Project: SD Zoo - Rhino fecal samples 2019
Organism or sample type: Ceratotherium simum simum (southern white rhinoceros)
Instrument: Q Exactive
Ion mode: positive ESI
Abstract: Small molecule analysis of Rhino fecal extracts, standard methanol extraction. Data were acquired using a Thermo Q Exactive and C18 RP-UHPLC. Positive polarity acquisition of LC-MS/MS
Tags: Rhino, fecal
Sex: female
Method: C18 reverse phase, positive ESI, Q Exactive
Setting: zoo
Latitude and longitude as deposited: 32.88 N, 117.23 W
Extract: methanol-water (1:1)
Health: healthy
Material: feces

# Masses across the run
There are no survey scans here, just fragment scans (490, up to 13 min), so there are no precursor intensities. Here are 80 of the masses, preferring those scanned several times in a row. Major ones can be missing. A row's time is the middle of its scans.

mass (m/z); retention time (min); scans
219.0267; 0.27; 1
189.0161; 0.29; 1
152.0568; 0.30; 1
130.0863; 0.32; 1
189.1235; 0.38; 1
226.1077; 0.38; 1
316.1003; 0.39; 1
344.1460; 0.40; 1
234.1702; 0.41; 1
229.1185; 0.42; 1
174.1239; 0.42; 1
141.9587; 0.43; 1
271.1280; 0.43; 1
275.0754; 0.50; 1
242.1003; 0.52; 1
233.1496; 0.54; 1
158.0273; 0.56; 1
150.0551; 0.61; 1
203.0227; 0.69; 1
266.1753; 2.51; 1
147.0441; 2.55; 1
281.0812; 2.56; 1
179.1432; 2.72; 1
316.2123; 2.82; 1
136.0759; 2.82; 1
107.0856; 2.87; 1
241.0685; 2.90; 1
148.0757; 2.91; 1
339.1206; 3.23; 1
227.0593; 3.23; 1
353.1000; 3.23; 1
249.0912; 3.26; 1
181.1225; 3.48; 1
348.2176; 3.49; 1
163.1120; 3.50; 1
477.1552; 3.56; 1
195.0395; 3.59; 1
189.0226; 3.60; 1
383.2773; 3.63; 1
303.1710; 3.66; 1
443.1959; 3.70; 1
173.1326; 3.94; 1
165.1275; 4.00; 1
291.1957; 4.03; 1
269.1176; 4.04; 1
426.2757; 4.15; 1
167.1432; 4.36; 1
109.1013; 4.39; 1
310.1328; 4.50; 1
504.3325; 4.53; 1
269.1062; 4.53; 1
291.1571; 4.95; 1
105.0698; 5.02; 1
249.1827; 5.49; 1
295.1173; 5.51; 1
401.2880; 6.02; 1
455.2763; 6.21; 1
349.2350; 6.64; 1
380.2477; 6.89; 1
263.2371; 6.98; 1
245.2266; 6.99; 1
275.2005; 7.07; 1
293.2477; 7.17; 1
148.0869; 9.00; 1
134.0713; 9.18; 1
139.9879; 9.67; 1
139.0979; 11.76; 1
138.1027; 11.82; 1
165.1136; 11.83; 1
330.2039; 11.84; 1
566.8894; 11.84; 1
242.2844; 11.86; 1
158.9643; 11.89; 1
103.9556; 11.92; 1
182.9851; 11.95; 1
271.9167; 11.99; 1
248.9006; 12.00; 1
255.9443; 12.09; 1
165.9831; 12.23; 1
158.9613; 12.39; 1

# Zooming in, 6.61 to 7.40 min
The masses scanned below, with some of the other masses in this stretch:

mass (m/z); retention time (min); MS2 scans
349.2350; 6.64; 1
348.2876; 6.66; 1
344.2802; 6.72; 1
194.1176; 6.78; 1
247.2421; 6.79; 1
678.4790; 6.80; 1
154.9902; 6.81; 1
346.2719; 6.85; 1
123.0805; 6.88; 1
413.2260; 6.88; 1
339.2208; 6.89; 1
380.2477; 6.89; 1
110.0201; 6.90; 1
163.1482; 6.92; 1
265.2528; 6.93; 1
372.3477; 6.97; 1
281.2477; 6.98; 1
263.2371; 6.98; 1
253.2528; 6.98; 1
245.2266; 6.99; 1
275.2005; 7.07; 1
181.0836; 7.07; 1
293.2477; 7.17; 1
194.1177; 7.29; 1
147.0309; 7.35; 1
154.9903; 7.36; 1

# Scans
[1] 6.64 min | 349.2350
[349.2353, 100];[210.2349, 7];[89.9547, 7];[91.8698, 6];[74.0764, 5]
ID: Ion formula C19H34NaO4+; adduct and structure open. Another ion of the same compound would help confirm this.

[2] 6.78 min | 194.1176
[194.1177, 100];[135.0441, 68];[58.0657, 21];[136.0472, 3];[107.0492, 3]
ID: Neutral losses: C3H9N to 135.0441. Fragments: 135.0441 C8H7O2+, 107.0492 C7H7O+, 58.0657 C3H8N+. [M]+ of C11H16NO2; best candidate, uncertain: (4-carboxyphenyl)methyl-trimethylazanium, C[N+](C)(C)Cc1ccc(C(=O)O)cc1.
Chance of each structure for C11H16NO2 [M]+: (4-carboxyphenyl)methyl-trimethylazanium, C[N+](C)(C)Cc1ccc(C(=O)O)cc1, p=0.57 | (3-carboxyphenyl)methyl-trimethylazanium, C[N+](C)(C)Cc1cccc(C(=O)O)c1, p=0.06 | something else, p=0.37

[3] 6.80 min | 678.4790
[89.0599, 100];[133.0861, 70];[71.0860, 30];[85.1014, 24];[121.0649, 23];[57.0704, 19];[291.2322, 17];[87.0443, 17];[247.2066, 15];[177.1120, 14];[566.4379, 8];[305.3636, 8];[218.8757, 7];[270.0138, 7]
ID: Fragment formulas: 133.0861 C6H13O3+, 121.0649 C8H9O+, 89.0599 C4H9O2+, 85.1014 C6H13+, 71.0860 C5H11+, 57.0704 C4H9+. C35H68NO11+; most likely C35H64O11 as [M+NH4]+. No structure assigned. Likely class: Phenol ethers.
Chance of each structure for C35H64O11 [M+NH4]+: CCCCCCCCCc1ccc(OCCOCCOCCOCCOCCOCCOCCOCCOCCOCCO)cc1, p=0.29 | CCCCCCC(C)(C)c1ccc(OCCOCCOCCOCCOCCOCCOCCOCCOCCOCCO)cc1, p=0.14 | CC(C)C(C)CC(C)(C)c1ccc(OCCOCCOCCOCCOCCOCCOCCOCCOCCOCCO)cc1, p=0.06 | CC(C)CCCCCCc1ccc(OCCOCCOCCOCCOCCOCCOCCOCCOCCOCCO)cc1, p=0.03 | something else, p=0.48

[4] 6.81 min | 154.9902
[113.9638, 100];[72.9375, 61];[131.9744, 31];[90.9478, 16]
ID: Likely inorganic or metal-containing ion.

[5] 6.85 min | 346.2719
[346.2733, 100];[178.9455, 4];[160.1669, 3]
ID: Ion formula C20H37NNaO2+; adduct and structure open. Another ion of the same compound would help confirm this.

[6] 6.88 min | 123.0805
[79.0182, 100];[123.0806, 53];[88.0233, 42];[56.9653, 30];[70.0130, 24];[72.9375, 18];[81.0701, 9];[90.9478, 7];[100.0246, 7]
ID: Assigned ions: 81.0701 C6H9+, 79.0182 C5H3O+. C8H11O+; most likely C8H10O as [M+H]+. No structure assigned.

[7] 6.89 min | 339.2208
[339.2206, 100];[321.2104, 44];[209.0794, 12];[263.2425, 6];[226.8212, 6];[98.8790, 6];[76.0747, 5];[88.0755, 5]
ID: Neutral losses: H2O to 321.2104. Small ions: 88.0755 C4H10NO+. Formula candidates: C17H31N4OS+, score 0.24.

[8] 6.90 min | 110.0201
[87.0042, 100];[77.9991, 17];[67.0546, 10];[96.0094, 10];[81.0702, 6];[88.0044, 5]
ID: Not annotated.

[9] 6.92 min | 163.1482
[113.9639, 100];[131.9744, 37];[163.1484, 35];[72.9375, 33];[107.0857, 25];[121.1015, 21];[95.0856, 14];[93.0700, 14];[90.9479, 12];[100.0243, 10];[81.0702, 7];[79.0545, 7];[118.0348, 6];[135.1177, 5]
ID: Neutral losses: C3H6 to 121.1015, C4H8 to 107.0857, C5H8 to 95.0856. Ion formula C12H19+; adduct and structure open. A better scan would help confirm this. Some main peaks are unassigned, so the spectrum may be mixed.

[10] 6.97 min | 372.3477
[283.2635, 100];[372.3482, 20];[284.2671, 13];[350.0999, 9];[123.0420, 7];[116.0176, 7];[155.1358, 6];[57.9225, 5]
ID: Tentative composition C22H46NO3+.

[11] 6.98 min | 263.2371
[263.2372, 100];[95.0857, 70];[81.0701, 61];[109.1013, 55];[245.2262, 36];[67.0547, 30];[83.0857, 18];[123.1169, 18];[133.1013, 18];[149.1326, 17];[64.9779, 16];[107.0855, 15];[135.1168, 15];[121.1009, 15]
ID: Neutral losses: H2O to 245.2262. Assigned ions: 109.1013 C8H13+, 95.0857 C7H11+, 81.0701 C6H9+. Ion formula C18H31O+; adduct and structure open. Likely class: Fatty Acyls.

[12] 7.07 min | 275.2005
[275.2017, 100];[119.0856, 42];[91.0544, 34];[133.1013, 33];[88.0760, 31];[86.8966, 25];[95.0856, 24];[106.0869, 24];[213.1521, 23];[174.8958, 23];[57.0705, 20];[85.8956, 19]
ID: Tentative composition C18H27O2+.

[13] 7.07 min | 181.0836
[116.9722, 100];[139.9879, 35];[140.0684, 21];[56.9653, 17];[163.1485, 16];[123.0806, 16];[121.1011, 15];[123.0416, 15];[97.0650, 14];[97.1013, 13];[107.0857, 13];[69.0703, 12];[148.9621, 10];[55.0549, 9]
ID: Tentative composition C8H14NaO3+. This spectrum alone may not be enough to confirm it. Some main peaks are unassigned, so the spectrum may be mixed.

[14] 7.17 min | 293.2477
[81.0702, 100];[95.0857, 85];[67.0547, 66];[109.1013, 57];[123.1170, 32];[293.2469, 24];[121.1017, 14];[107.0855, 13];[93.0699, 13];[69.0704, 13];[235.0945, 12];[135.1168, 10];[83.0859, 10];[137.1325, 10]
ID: A weak lead: FA 18:3 methyl ester, C19H32O2, [M+H]+.

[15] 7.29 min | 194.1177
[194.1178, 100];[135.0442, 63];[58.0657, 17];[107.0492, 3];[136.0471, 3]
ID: Neutral losses: C3H9N to 135.0442. [M]+ of C11H16NO2; best candidate, uncertain: (4-carboxyphenyl)methyl-trimethylazanium, C[N+](C)(C)Cc1ccc(C(=O)O)cc1.
Chance of each structure for C11H16NO2 [M]+: (4-carboxyphenyl)methyl-trimethylazanium, C[N+](C)(C)Cc1ccc(C(=O)O)cc1, p=0.58 | (3-carboxyphenyl)methyl-trimethylazanium, C[N+](C)(C)Cc1cccc(C(=O)O)c1, p=0.06 | something else, p=0.36

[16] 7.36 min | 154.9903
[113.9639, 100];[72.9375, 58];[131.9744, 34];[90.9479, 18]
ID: Likely inorganic or metal-containing ion.

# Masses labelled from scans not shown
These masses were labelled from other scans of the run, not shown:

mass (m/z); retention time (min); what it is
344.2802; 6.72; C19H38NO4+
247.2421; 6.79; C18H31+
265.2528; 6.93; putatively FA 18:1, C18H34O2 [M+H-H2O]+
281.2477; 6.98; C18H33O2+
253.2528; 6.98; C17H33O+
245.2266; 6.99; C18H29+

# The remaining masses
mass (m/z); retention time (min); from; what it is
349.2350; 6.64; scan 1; probably C19H34NaO4+
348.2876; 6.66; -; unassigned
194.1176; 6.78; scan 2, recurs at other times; tentatively (4-carboxyphenyl)methyl-trimethylazanium, C11H16NO2 [M]+, usually a lab contaminant (perhaps background, or a peak's tail)
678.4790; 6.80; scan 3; probably C35H64O11 [M+NH4]+
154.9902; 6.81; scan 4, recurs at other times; probably an inorganic or metal-containing ion (perhaps background, or a peak's tail)
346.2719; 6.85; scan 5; probably C20H37NNaO2+
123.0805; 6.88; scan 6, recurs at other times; probably C8H10O [M+H]+ (perhaps background, or a peak's tail)
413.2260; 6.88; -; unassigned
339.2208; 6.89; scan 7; unassigned
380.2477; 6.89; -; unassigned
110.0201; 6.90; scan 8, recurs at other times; unassigned (perhaps background, or a peak's tail)
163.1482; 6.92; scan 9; probably C12H19+ (the spectrum may be mixed)
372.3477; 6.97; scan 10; tentatively C22H46NO3+
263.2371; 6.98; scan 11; C18H31O+
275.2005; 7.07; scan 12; tentatively C18H27O2+
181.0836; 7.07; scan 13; tentatively C8H14NaO3+ (the spectrum may be mixed)
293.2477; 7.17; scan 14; tentatively FA 18:3 methyl ester, C19H32O2 [M+H]+
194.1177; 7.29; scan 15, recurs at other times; tentatively (4-carboxyphenyl)methyl-trimethylazanium, C11H16NO2 [M]+, usually a lab contaminant (perhaps background, or a peak's tail)
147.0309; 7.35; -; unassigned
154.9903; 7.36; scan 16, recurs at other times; probably an inorganic or metal-containing ion (perhaps background, or a peak's tail)